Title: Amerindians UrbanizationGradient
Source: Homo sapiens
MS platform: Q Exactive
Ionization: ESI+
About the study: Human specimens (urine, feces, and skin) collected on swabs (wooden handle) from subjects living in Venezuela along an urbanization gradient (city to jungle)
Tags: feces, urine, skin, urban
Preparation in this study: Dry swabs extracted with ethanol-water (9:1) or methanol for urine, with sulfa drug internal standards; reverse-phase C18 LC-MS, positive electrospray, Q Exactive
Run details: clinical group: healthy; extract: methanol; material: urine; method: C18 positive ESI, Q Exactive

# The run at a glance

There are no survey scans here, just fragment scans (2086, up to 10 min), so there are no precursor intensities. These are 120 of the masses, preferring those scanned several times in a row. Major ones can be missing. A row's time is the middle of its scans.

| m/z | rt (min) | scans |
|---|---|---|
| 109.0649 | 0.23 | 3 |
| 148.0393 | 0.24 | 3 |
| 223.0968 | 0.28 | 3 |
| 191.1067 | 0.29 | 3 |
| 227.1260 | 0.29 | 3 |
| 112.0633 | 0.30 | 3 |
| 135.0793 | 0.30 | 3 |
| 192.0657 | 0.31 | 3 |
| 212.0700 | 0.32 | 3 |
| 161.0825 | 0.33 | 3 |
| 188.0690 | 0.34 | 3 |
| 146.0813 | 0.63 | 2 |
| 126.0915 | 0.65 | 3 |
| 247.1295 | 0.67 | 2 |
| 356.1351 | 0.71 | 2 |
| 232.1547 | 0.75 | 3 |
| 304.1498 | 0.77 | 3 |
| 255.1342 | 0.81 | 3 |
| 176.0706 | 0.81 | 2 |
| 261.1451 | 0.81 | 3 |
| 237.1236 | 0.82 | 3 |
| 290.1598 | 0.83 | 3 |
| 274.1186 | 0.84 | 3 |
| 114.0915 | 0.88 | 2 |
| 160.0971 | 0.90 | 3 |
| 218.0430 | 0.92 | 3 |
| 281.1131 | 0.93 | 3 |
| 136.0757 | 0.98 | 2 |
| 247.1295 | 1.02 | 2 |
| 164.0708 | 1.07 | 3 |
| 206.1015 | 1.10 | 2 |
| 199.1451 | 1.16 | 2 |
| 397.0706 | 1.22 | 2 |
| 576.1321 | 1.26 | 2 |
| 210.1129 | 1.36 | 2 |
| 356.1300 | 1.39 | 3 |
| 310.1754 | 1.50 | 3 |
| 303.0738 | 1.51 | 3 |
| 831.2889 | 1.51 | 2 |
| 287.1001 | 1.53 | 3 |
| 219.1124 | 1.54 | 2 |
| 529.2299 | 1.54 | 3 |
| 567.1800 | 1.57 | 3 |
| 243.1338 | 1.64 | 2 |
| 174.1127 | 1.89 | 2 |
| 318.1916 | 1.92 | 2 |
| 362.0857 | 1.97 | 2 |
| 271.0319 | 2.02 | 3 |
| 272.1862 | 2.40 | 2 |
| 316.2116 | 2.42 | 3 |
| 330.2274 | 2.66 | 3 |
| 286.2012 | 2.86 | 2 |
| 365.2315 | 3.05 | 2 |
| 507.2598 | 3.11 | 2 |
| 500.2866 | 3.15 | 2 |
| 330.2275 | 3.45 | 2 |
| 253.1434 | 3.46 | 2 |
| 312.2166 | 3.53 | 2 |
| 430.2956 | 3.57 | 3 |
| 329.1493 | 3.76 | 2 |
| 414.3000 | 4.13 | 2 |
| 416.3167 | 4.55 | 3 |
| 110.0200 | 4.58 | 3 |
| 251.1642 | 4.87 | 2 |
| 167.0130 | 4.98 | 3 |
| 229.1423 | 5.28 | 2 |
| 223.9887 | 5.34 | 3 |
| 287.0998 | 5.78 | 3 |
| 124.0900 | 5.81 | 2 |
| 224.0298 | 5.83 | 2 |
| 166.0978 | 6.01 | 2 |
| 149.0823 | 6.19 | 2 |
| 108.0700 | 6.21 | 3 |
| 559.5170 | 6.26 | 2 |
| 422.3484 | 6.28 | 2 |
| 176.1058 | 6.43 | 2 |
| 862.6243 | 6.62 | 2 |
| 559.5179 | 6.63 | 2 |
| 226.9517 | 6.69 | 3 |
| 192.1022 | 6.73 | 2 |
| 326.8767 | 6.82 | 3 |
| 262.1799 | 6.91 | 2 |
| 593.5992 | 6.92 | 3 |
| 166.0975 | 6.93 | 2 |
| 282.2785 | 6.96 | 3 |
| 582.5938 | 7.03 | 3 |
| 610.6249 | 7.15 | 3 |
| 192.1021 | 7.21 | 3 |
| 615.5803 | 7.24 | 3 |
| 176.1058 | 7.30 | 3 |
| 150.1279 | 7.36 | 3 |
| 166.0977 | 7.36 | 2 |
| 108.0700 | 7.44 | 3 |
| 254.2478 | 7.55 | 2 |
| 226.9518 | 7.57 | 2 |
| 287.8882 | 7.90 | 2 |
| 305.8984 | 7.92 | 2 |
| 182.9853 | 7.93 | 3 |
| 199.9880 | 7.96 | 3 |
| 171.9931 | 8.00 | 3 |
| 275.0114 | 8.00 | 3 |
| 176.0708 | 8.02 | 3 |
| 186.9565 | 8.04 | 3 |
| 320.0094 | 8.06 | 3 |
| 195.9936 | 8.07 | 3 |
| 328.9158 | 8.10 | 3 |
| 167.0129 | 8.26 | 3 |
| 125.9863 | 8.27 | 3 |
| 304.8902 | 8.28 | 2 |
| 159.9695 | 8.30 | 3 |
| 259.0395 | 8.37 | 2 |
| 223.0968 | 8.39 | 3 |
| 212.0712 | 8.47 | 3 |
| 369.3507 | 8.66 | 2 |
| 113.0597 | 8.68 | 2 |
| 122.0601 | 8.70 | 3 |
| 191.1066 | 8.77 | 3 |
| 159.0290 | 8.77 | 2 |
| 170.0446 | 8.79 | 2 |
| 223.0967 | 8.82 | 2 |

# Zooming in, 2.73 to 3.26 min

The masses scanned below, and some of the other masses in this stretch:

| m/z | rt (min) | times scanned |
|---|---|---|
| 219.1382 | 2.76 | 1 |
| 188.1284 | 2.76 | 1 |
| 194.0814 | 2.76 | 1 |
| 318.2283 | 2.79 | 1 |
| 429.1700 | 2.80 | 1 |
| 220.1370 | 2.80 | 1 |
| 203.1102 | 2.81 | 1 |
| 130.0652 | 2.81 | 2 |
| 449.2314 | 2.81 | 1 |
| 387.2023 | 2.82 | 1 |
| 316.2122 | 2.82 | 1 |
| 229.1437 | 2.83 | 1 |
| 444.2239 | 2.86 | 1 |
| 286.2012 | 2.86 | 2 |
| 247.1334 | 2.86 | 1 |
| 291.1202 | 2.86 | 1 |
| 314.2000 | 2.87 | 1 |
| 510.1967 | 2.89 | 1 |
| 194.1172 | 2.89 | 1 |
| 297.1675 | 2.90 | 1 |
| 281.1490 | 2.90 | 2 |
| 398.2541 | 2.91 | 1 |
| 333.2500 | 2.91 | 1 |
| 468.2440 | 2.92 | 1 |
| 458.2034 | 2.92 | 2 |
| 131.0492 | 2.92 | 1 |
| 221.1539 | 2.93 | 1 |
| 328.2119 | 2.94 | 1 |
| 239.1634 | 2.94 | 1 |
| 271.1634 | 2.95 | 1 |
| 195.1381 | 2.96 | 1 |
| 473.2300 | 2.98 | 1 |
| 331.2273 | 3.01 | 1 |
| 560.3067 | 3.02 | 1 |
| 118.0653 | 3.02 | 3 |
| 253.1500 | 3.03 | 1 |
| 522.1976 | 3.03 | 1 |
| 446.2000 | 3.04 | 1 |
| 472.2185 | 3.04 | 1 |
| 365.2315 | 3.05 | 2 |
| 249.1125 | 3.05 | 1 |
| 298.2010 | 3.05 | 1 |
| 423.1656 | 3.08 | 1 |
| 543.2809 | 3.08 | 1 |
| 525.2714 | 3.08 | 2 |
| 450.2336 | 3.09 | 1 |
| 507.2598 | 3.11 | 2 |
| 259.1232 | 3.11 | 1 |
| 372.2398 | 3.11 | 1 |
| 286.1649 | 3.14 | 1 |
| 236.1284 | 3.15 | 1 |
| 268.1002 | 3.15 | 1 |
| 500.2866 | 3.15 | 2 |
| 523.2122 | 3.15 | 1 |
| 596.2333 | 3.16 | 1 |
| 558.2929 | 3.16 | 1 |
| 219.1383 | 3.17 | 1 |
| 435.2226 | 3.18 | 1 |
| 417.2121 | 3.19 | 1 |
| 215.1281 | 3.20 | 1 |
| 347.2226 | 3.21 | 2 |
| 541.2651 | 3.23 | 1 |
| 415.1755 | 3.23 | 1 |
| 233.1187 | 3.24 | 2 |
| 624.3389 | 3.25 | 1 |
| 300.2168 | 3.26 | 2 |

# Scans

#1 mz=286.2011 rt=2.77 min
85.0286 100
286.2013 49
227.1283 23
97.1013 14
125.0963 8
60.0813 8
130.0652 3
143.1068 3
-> Ion formula C15H28NO4+; adduct and structure open. Class: Fatty Acyls.
Fragment ions: 60.0813: C3H10N+ | 85.0286: C4H5O2+ | 97.1013: C7H13+ | 125.0963: C8H13O+ | 227.1283: C12H19O4+ (C3H9N lost) | 286.2013: C15H28NO4+ (precursor)

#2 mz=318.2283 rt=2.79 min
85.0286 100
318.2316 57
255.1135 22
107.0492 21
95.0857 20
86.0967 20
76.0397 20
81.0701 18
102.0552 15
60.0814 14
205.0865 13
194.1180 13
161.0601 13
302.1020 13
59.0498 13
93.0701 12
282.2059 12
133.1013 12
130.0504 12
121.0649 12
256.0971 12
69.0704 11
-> Level 3: CAR 9:0;O | C16H31NO5 | [M+H]+.
Fragment ions: 59.0498: C3H7O+ | 60.0814: C3H10N+ | 69.0704: C5H9+ | 76.0397: C2H6NO2+ | 81.0701: C6H9+ | 85.0286: C4H5O2+ | 86.0967: C5H12N+ | 93.0701: C7H9+ | 95.0857: C7H11+ | 102.0552: C4H8NO2+ | 107.0492: C7H7O+ | 121.0649: C8H9O+ | 130.0504: C5H8NO3+ | 133.1013: C10H13+ | 161.0601: C10H9O2+ | 282.2059: C16H28NO3+ (2 H2O lost) | 318.2316: C16H32NO5+ (precursor)

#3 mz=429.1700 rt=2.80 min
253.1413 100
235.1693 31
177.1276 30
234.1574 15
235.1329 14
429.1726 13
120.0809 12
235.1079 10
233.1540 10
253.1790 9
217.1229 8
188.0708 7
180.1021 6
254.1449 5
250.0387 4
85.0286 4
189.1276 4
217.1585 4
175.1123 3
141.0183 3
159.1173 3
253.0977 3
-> Small ions: 120.0809 C8H10N+. Formula candidates: C19H29N2O7S+, score 0.11. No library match.

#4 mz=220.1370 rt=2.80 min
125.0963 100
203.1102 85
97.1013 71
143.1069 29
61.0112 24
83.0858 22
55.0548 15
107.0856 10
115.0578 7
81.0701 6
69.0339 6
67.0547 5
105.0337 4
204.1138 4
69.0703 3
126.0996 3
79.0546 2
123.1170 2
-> Ion formula C10H22NO2S+; adduct and structure open. Class: Lactones.
Fragment ions: 55.0548: C4H7+ | 61.0112: C2H5S+ | 67.0547: C5H7+ | 69.0339: C4H5O+ | 81.0701: C6H9+ | 83.0858: C6H11+ | 97.1013: C7H13+ | 107.0856: C8H11+ | 115.0578: C6H11S+ | 125.0963: C8H13O+ | 143.1069: C8H15O2+ (C2H7NS lost) | 203.1102: C10H19O2S+ (NH3 lost)

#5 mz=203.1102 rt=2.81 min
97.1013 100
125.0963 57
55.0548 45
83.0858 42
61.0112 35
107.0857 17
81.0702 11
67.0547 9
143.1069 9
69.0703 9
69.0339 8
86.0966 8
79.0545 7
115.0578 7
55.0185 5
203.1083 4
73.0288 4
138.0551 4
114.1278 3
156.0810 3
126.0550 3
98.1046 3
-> Ion formula C10H19O2S+; adduct and structure open.
Fragment ions: 55.0185: C3H3O+ | 55.0548: C4H7+ | 61.0112: C2H5S+ | 67.0547: C5H7+ | 69.0339: C4H5O+ | 69.0703: C5H9+ | 73.0288: C3H5O2+ | 79.0545: C6H7+ | 81.0702: C6H9+ | 83.0858: C6H11+ | 97.1013: C7H13+ | 107.0857: C8H11+ | 115.0578: C6H11S+ (C4H8O2 lost) | 125.0963: C8H13O+ (C2H6OS lost) | 143.1069: C8H15O2+ (C2H4S lost) | 203.1083: C10H19O2S+ (precursor)

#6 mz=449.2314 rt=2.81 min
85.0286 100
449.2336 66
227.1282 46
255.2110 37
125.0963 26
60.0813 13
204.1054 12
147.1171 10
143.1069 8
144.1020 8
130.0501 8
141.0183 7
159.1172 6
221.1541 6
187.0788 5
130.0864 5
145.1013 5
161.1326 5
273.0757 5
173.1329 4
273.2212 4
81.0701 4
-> Ion C20H37N2O7S+, likely [M+H]+ of C20H36N2O7S; structure open.
Ranked candidates for C20H36N2O7S [M+H]+: CCCCCC(CC(=O)OC(CC(=O)[O-])C[N+](C)(C)C)SCC(NC(C)=O)C(=O)O (in silico) (0.11) | not listed (0.89)
Fragment ions: 60.0813: C3H10N+ | 85.0286: C4H5O2+ | 125.0963: C8H13O+ | 130.0501: C5H8NO3+ | 130.0864: C6H12NO2+ | 141.0183: C6H5O4+ | 143.1069: C8H15O2+ | 144.1020: C7H14NO2+ | 145.1013: C11H13+ | 147.1171: C11H15+ | 159.1172: C12H15+ | 161.1326: C12H17+ | 173.1329: C13H17+ | 187.0788: C9H15O2S+ | 204.1054: C9H18NO2S+ | 221.1541: C14H21O2+ | 227.1282: C12H19O4+ | 255.2110: C19H27+ | 273.0757: C7H17N2O7S+ | 449.2336: C20H37N2O7S+ (precursor)

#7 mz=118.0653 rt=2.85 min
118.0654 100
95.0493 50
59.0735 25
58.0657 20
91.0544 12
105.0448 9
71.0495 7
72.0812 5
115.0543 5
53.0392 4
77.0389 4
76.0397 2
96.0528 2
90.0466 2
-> Ion formula C8H8N+; adduct and structure open.

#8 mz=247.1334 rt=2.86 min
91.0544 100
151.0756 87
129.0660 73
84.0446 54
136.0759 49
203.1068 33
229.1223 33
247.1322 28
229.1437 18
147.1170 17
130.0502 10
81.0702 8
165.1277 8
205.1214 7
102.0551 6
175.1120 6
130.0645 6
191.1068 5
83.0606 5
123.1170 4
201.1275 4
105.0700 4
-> Tentatively Gamma-CEHC, Cc1c(O)cc2c(c1C)OC(C)(CCC(=O)O)CC2 or a related isomer (C15H20O4, [M+H-H2O]+).
Ranked candidates for C15H20O4 [M+H-H2O]+: Gamma-CEHC, Cc1c(O)cc2c(c1C)OC(C)(CCC(=O)O)CC2 (0.24) | Cc1cc(O)c(C)c2c1OC(C)(CCC(=O)O)CC2 (0.12) | Cc1cc2c(c(C)c1O)CCC(C)(CCC(=O)O)O2 (0.09) | not listed (0.55)
Fragment ions: 81.0702: C6H9+ | 91.0544: C7H7+ | 105.0700: C8H9+ | 123.1170: C9H15+ | 147.1170: C11H15+ | 151.0756: C9H11O2+ (C6H8O lost) | 165.1277: C11H17O+ (C4H2O2 lost) | 175.1120: C12H15O+ (C3H4O2 lost) | 191.1068: C12H15O2+ (C3H4O lost) | 201.1275: C14H17O+ (CH2O2 lost) | 203.1068: C13H15O2+ (C2H4O lost) | 205.1214: C13H17O2+ (C2H2O lost) | 229.1223: C15H17O2+ (H2O lost) | 247.1322: C15H19O3+ (precursor)

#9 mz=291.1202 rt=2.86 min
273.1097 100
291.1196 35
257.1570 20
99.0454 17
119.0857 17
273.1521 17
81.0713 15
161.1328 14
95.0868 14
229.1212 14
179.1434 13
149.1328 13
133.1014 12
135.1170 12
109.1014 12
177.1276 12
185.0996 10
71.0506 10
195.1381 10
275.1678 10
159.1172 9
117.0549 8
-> Ion C14H20NaO5+, likely [M+Na]+ of C14H20O5; structure open.
Fragment ions: 109.1014: C8H13+ | 117.0549: C5H9O3+ | 119.0857: C9H11+ | 133.1014: C10H13+ | 135.1170: C10H15+ | 149.1328: C11H17+ | 159.1172: C12H15+ | 161.1328: C12H17+ | 177.1276: C12H17O+ | 179.1434: C12H19O+ | 195.1381: C12H19O2+ (C2HNaO3 lost) | 229.1212: C13H18NaO2+ (CH2O3 lost) | 273.1097: C14H18NaO4+ (H2O lost) | 291.1196: C14H20NaO5+ (precursor)

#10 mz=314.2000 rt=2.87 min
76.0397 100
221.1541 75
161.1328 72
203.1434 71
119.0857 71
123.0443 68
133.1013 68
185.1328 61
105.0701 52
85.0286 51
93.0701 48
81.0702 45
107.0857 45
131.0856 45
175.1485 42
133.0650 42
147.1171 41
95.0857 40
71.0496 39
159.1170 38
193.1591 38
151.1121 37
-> Small ions: 161.1328 C12H17+, 151.1121 C10H15O+, 147.1171 C11H15+, 133.1013 C10H13+, 119.0857 C9H11+, 107.0857 C8H11+, 105.0701 C8H9+, 95.0857 C7H11+, 93.0701 C7H9+, 85.0286 C4H5O2+, 81.0702 C6H9+, 76.0397 C2H6NO2+, 71.0496 C4H7O+. No confident formula. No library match.

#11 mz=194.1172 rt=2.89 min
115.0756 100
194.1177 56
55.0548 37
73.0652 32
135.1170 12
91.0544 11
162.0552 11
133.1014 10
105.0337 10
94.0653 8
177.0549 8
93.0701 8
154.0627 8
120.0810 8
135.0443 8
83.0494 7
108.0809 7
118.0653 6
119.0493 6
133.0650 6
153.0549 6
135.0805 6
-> Ion C11H16NO2+, likely [M]+ of C11H16NO2; structure open.
Ranked candidates for C11H16NO2 [M]+: COC(=O)CCCC[n+]1ccccc1 (in silico) (0.22) | not listed (0.78)
Fragment ions: 55.0548: C4H7+ | 73.0652: C4H9O+ | 83.0494: C5H7O+ | 91.0544: C7H7+ | 93.0701: C7H9+ | 94.0653: C6H8N+ | 105.0337: C7H5O+ (C4H11NO lost) | 108.0809: C7H10N+ (C4H6O2 lost) | 115.0756: C6H11O2+ (C5H5N lost) | 118.0653: C8H8N+ (C3H8O2 lost) | 119.0493: C8H7O+ (C3H9NO lost) | 120.0810: C8H10N+ (C3H6O2 lost) | 133.0650: C9H9O+ (C2H7NO lost) | 133.1014: C10H13+ (CH3NO2 lost) | 135.0443: C8H7O2+ (C3H9N lost) | 135.0805: C9H11O+ (C2H5NO lost) | 135.1170: C10H15+ (CHNO2 lost) | 194.1177: C11H16NO2+ (precursor)

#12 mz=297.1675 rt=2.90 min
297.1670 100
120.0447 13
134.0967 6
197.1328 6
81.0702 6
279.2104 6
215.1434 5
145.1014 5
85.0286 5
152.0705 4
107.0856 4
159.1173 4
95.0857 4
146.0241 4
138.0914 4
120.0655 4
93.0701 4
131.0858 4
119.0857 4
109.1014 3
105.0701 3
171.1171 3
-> Ion C14H26NaO5+, likely [M+Na]+ of C14H26O5; structure open. Another ion of the same compound would help confirm this.
Fragment ions: 81.0702: C6H9+ | 85.0286: C4H5O2+ | 93.0701: C7H9+ | 95.0857: C7H11+ | 105.0701: C8H9+ | 107.0856: C8H11+ | 109.1014: C8H13+ | 119.0857: C9H11+ | 131.0858: C10H11+ | 145.1014: C11H13+ | 159.1173: C12H15+ | 171.1171: C13H15+ | 297.1670: C14H26NaO5+ (precursor)

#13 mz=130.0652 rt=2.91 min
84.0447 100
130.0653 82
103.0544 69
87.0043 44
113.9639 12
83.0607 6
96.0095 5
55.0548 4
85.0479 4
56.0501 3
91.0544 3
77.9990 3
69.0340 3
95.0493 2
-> Ion formula C9H8N+; adduct and structure open. This scan alone may not settle the call.

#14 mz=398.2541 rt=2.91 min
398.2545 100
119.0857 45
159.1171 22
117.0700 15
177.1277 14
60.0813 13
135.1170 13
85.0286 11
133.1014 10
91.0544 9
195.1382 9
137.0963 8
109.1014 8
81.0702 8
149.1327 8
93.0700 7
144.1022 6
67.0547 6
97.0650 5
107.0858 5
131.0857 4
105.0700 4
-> Ion C21H36NO6+, likely [M+H]+ of C21H35NO6; structure open.
Fragment ions: 60.0813: C3H10N+ | 67.0547: C5H7+ | 81.0702: C6H9+ | 85.0286: C4H5O2+ | 91.0544: C7H7+ | 93.0700: C7H9+ | 97.0650: C6H9O+ | 105.0700: C8H9+ | 107.0858: C8H11+ | 109.1014: C8H13+ | 117.0700: C9H9+ | 119.0857: C9H11+ | 131.0857: C10H11+ | 133.1014: C10H13+ | 135.1170: C10H15+ | 137.0963: C9H13O+ | 144.1022: C7H14NO2+ | 149.1327: C11H17+ | 159.1171: C12H15+ | 177.1277: C12H17O+ | 195.1382: C12H19O2+ | 398.2545: C21H36NO6+ (precursor)

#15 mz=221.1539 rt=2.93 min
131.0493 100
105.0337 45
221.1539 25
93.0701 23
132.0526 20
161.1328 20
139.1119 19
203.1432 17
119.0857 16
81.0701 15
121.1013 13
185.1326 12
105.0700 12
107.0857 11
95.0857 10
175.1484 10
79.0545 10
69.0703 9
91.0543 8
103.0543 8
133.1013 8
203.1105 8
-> Ion formula C14H21O2+; adduct and structure open.
Fragment ions: 69.0703: C5H9+ | 79.0545: C6H7+ | 81.0701: C6H9+ | 91.0543: C7H7+ | 93.0701: C7H9+ | 95.0857: C7H11+ | 103.0543: C8H7+ | 105.0337: C7H5O+ | 105.0700: C8H9+ | 107.0857: C8H11+ | 119.0857: C9H11+ | 121.1013: C9H13+ | 133.1013: C10H13+ (C4H8O2 lost) | 139.1119: C9H15O+ (C5H6O lost) | 161.1328: C12H17+ (C2H4O2 lost) | 175.1484: C13H19+ (CH2O2 lost) | 185.1326: C14H17+ (2 H2O lost) | 203.1432: C14H19O+ (H2O lost) | 221.1539: C14H21O2+ (precursor)

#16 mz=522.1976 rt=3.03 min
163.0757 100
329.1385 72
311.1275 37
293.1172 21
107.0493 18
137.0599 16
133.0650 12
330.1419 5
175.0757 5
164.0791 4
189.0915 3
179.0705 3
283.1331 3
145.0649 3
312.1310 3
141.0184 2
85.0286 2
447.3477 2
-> Ion C25H32NO11+, likely [M+NH4]+ of C25H28O11; structure open.
Fragment ions: 107.0493: C7H7O+ | 133.0650: C9H9O+ | 137.0599: C8H9O2+ | 163.0757: C10H11O2+ | 175.0757: C11H11O2+ | 293.1172: C19H17O3+ | 311.1275: C19H19O4+ | 329.1385: C19H21O5+

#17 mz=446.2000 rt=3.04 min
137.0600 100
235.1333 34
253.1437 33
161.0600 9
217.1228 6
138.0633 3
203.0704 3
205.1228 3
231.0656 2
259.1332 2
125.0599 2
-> Ion C20H32NO10+, likely [M+NH4]+ of C20H28O10; structure open.
Fragment ions: 137.0600: C8H9O2+ | 161.0600: C10H9O2+ | 217.1228: C14H17O2+ | 235.1333: C14H19O3+ | 253.1437: C14H21O4+

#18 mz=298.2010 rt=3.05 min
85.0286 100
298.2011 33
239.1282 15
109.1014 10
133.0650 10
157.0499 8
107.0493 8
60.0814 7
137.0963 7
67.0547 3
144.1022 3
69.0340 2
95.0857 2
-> acylcarnitine; CAR 9:2; C16H27NO4; [M+H]+.
Fragment ions: 60.0814: C3H10N+ | 85.0286: C4H5O2+ | 107.0493: C7H7O+ | 109.1014: C8H13+ | 133.0650: C9H9O+ | 137.0963: C9H13O+ | 157.0499: C7H9O4+ | 239.1282: C13H19O4+ (C3H9N lost) | 298.2011: C16H28NO4+ (precursor)

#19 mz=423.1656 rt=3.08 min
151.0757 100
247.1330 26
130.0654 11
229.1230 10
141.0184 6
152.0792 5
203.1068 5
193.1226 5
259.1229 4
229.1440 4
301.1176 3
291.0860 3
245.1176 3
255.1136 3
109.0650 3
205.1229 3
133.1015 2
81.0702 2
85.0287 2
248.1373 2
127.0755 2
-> Ion formula C21H27O9+; adduct and structure open.
Fragment ions: 141.0184: C6H5O4+ | 151.0757: C9H11O2+ | 193.1226: C12H17O2+ | 203.1068: C13H15O2+ | 229.1230: C15H17O2+ | 247.1330: C15H19O3+

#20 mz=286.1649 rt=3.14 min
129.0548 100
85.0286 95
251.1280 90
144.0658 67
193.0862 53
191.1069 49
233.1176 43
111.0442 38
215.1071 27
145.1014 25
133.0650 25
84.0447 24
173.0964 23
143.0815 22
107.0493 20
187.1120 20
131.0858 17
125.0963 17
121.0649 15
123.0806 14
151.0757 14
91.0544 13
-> Level 3: CAR 7:2;O | C14H23NO5 | [M+H]+.
Fragment ions: 84.0447: C4H6NO+ | 85.0286: C4H5O2+ | 91.0544: C7H7+ | 107.0493: C7H7O+ | 111.0442: C6H7O2+ | 121.0649: C8H9O+ | 123.0806: C8H11O+ | 125.0963: C8H13O+ | 129.0548: C6H9O3+ | 131.0858: C10H11+ | 133.0650: C9H9O+ | 144.0658: C6H10NO3+ | 145.1014: C11H13+ | 151.0757: C9H11O2+ | 173.0964: C12H13O+ | 187.1120: C13H15O+ | 191.1069: C12H15O2+ | 193.0862: C11H13O3+ | 215.1071: C14H15O2+ | 233.1176: C14H17O3+ (2 H2O + NH3 lost) | 251.1280: C14H19O4+ (H2O + NH3 lost)

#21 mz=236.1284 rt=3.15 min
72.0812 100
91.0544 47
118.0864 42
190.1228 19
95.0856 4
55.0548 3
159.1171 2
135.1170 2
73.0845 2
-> [M+H]+ of C13H17NO3; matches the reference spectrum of CC(C)C(NC(=O)Cc1ccccc1)C(=O)O.
Fragment ions: 55.0548: C4H7+ | 72.0812: C4H10N+ valine immonium | 91.0544: C7H7+ benzyl/tropylium | 118.0864: C5H12NO2+ | 190.1228: C12H16NO+ (CH2O2 lost)

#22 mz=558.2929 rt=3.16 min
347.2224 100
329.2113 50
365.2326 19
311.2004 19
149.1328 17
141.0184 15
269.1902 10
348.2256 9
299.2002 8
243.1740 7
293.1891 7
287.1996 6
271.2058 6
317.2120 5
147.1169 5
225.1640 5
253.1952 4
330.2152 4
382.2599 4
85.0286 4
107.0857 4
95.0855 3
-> Ion C27H44NO11+, likely [M+NH4]+ of C27H40O11; structure open. Class: Steroids and steroid derivatives.
Ranked candidates for C27H40O11 [M+NH4]+: CC12CCC(OC3OC(C(=O)O)C(O)C(O)C3O)CC1CCC1C2C(=O)CC2(C)C1CCC2(O)C(=O)CO (0.30) | CC12CCC(O)CC1CCC1C2C(=O)CC2(C)C1CCC2(O)C(=O)COC1OC(C(=O)O)C(O)C(O)C1O (0.19) | not listed (0.51)
Fragment ions: 141.0184: C6H5O4+ | 147.1169: C11H15+ | 149.1328: C11H17+ | 225.1640: C17H21+ | 243.1740: C17H23O+ | 253.1952: C19H25+ | 269.1902: C19H25O+ | 271.2058: C19H27O+ | 287.1996: C19H27O2+ | 293.1891: C21H25O+ | 299.2002: C20H27O2+ | 317.2120: C20H29O3+ | 329.2113: C21H29O3+ | 347.2224: C21H31O4+ | 365.2326: C21H33O5+ | 382.2599: C21H36NO5+

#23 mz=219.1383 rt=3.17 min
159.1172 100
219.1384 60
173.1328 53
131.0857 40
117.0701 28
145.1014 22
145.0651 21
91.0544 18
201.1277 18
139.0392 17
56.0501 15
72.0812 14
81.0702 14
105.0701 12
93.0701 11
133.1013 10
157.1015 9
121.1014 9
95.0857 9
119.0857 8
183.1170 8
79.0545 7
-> Ion formula C14H19O2+; adduct and structure open.
Fragment ions: 79.0545: C6H7+ | 81.0702: C6H9+ | 91.0544: C7H7+ | 93.0701: C7H9+ | 95.0857: C7H11+ | 105.0701: C8H9+ | 117.0701: C9H9+ | 119.0857: C9H11+ | 121.1014: C9H13+ (C5H6O2 lost) | 131.0857: C10H11+ (C4H8O2 lost) | 133.1013: C10H13+ (C4H6O2 lost) | 145.0651: C10H9O+ (C4H10O lost) | 145.1014: C11H13+ (C3H6O2 lost) | 157.1015: C12H13+ (C2H6O2 lost) | 159.1172: C12H15+ (C2H4O2 lost) | 173.1328: C13H17+ (CH2O2 lost) | 183.1170: C14H15+ (2 H2O lost) | 201.1277: C14H17O+ (H2O lost) | 219.1384: C14H19O2+ (precursor)

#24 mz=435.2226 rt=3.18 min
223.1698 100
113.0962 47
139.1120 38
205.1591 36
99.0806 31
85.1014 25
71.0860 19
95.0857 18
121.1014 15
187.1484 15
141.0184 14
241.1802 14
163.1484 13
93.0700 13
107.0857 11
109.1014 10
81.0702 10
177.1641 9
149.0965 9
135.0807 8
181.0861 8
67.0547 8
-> Ion C20H35O10+, likely [M+H]+ of C20H34O10; structure open.
Fragment ions: 67.0547: C5H7+ | 71.0860: C5H11+ | 81.0702: C6H9+ | 85.1014: C6H13+ | 93.0700: C7H9+ | 95.0857: C7H11+ | 99.0806: C6H11O+ | 107.0857: C8H11+ | 109.1014: C8H13+ | 113.0962: C7H13O+ | 121.1014: C9H13+ | 135.0807: C9H11O+ | 139.1120: C9H15O+ | 141.0184: C6H5O4+ | 149.0965: C10H13O+ | 163.1484: C12H19+ | 177.1641: C13H21+ | 181.0861: C10H13O3+ | 187.1484: C14H19+ | 205.1591: C14H21O+ | 223.1698: C14H23O2+ | 241.1802: C14H25O3+

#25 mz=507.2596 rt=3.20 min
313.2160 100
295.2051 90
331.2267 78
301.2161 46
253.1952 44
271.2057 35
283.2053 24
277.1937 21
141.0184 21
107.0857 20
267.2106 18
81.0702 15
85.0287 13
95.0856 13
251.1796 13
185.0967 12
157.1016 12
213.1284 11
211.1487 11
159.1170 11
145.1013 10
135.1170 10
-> Ion formula C27H39O9+; adduct and structure open. Class: Steroids and steroid derivatives.
Ranked candidates: Cortolone-3-glucuronide, CC12CC(OC3OC(C(=O)O)C(O)C(O)C3O)CCC1CCC1C2C(=O)CC2(C)C1CCC2(O)C(O)CO as [M+H-2H2O]+ (0.18) | CC12CCC(OC3OC(C(=O)O)C(O)C(O)C3O)CC1CCC1C2C(O)CC2(C)C1CCC2(O)C(=O)CO as [M+H-2H2O]+ (0.11) | CC12CC(=O)C3C(CCC4CC(OC5OC(C(=O)O)C(O)C(O)C5O)CCC43C)C1CCC2C(=O)CO as [M+H-H2O]+ (0.06) | CC12CC(=O)C3C(CCC4CC(O)CCC43C)C1CCC2C(=O)COC1OC(C(=O)O)C(O)C(O)C1O as [M+H-H2O]+ (0.04) | not listed (0.61)
Fragment ions: 81.0702: C6H9+ | 85.0287: C4H5O2+ | 95.0856: C7H11+ | 107.0857: C8H11+ | 135.1170: C10H15+ | 141.0184: C6H5O4+ | 145.1013: C11H13+ | 157.1016: C12H13+ | 159.1170: C12H15+ | 185.0967: C13H13O+ | 211.1487: C16H19+ | 213.1284: C15H17O+ | 251.1796: C19H23+ | 253.1952: C19H25+ | 267.2106: C20H27+ | 271.2057: C19H27O+ | 283.2053: C20H27O+ | 295.2051: C21H27O+ | 301.2161: C20H29O2+ | 313.2160: C21H29O2+ | 331.2267: C21H31O3+

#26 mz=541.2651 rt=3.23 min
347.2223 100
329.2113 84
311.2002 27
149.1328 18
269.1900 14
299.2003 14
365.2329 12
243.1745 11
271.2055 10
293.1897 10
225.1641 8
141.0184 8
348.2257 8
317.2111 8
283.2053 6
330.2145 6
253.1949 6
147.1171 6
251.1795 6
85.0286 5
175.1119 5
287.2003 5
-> Elutes with scan 22, and together they fit one molecule, C27H40O11, as [M+NH4]+ there and [M+H]+ here. Tentatively CC12CCC(OC3OC(C(=O)O)C(O)C(O)C3O)CC1CCC1C2C(=O)CC2(C)C1CCC2(O)C(=O)CO or a related isomer (C27H40O11, [M+H]+). Class: Steroids and steroid derivatives.
Ranked candidates for C27H40O11 [M+H]+: CC12CCC(OC3OC(C(=O)O)C(O)C(O)C3O)CC1CCC1C2C(=O)CC2(C)C1CCC2(O)C(=O)CO (0.33) | CC12CCC(O)CC1CCC1C2C(=O)CC2(C)C1CCC2(O)C(=O)COC1OC(C(=O)O)C(O)C(O)C1O (0.23) | not listed (0.44)
Fragment ions: 85.0286: C4H5O2+ | 141.0184: C6H5O4+ | 147.1171: C11H15+ | 149.1328: C11H17+ | 175.1119: C12H15O+ | 225.1641: C17H21+ | 243.1745: C17H23O+ | 251.1795: C19H23+ | 253.1949: C19H25+ | 269.1900: C19H25O+ | 271.2055: C19H27O+ | 283.2053: C20H27O+ | 287.2003: C19H27O2+ | 293.1897: C21H25O+ | 299.2003: C20H27O2+ | 311.2002: C21H27O2+ | 317.2111: C20H29O3+ | 329.2113: C21H29O3+ | 347.2223: C21H31O4+ | 365.2329: C21H33O5+

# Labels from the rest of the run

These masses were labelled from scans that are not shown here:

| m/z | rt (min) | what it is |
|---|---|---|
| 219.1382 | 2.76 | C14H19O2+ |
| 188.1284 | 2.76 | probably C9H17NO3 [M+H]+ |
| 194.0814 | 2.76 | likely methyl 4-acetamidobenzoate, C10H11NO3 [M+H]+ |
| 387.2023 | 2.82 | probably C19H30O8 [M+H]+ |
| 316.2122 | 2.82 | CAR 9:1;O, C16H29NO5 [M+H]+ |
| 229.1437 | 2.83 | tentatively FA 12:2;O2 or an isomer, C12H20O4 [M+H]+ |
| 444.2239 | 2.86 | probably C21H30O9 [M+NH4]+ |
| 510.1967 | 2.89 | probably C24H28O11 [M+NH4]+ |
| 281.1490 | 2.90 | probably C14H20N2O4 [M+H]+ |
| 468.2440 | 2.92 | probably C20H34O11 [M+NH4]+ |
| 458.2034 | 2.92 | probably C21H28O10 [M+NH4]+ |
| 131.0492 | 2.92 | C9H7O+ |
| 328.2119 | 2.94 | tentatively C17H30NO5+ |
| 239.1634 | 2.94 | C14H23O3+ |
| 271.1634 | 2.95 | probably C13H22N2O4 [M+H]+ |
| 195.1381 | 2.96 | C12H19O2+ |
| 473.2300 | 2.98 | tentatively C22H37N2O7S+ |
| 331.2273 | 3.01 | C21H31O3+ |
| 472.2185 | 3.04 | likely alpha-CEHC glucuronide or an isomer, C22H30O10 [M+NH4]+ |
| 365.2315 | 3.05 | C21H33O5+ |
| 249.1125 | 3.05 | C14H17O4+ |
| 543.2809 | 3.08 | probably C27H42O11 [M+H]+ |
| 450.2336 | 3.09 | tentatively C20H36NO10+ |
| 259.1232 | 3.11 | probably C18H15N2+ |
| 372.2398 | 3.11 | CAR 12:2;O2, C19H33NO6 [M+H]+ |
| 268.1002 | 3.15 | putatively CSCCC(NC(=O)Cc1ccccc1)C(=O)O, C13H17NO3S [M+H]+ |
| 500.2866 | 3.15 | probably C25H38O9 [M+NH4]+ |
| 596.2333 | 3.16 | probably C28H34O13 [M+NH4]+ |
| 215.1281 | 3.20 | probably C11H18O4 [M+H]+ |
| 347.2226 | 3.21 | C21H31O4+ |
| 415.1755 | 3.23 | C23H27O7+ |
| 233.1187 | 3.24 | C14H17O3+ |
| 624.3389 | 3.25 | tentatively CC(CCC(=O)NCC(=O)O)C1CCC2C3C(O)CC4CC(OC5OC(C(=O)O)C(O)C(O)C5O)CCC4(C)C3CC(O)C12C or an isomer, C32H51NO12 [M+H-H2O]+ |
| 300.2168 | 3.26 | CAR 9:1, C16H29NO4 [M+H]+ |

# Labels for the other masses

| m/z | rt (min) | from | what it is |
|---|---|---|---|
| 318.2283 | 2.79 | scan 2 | CAR 9:0;O, C16H31NO5 [M+H]+ |
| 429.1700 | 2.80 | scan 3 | unassigned |
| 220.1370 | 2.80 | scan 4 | C10H22NO2S+ |
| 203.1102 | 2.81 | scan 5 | C10H19O2S+ |
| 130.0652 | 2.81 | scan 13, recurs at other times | probably C9H8N+ (perhaps background, or a peak's tail) |
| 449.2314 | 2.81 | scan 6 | probably C20H36N2O7S [M+H]+ |
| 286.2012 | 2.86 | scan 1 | C15H28NO4+ |
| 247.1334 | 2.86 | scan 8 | tentatively Gamma-CEHC or an isomer, C15H20O4 [M+H-H2O]+ |
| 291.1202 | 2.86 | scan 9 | probably C14H20O5 [M+Na]+ |
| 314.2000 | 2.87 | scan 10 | unassigned |
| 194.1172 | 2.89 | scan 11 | probably C11H16NO2 [M]+ |
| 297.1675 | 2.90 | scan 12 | probably C14H26O5 [M+Na]+ |
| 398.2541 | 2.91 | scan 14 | probably C21H35NO6 [M+H]+ |
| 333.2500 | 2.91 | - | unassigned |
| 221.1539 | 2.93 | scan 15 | C14H21O2+ |
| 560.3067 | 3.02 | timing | probably [M+NH4]+ of the molecule that gives 543.2809 (C27H42O11) |
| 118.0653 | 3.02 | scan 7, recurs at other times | probably C8H8N+ (perhaps background, or a peak's tail) |
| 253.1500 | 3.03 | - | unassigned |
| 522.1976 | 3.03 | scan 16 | probably C25H28O11 [M+NH4]+ |
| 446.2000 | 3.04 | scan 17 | probably C20H28O10 [M+NH4]+ |
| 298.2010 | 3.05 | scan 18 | CAR 9:2, C16H27NO4 [M+H]+ |
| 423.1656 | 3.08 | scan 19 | C21H27O9+ |
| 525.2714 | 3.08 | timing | probably [M+H-H2O]+ of the molecule that gives 543.2809 (C27H42O11) |
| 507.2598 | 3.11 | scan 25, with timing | probably [M+H-2H2O]+ of the molecule that gives 543.2809 (C27H42O11) |
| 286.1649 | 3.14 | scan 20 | CAR 7:2;O, C14H23NO5 [M+H]+ |
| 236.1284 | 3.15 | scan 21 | putatively CC(C)C(NC(=O)Cc1ccccc1)C(=O)O, C13H17NO3 [M+H]+ |
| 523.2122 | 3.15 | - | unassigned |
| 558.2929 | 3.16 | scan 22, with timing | probably [M+NH4]+ of the molecule that gives 541.2651 (C27H40O11) |
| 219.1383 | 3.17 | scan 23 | C14H19O2+ |
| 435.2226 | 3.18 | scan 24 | probably C20H34O10 [M+H]+ |
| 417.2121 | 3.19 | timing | probably [M+H-H2O]+ of the molecule that gives 435.2226 (C20H34O10) |
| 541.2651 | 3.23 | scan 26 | tentatively CC12CCC(OC3OC(C(=O)O)C(O)C(O)C3O)CC1CCC1C2C(=O)CC2(C)C1CCC2(O)C(=O)CO or an isomer, C27H40O11 [M+H]+ |

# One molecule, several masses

- At 3.08 min, 4 masses probably come from one molecule, C27H42O11: 543.2809 [M+H]+, 560.3067 [M+NH4]+, 525.2714 [M+H-H2O]+ and 507.2598 [M+H-2H2O]+.
- At 3.18 min, 2 masses probably come from one molecule, C20H34O10: 435.2226 [M+H]+ and 417.2121 [M+H-H2O]+.
- At 3.23 min, 2 masses probably come from one molecule, tentatively CC12CCC(OC3OC(C(=O)O)C(O)C(O)C3O)CC1CCC1C2C(=O)CC2(C)C1CCC2(O)C(=O)CO or an isomer (C27H40O11): 541.2651 [M+H]+ and 558.2929 [M+NH4]+.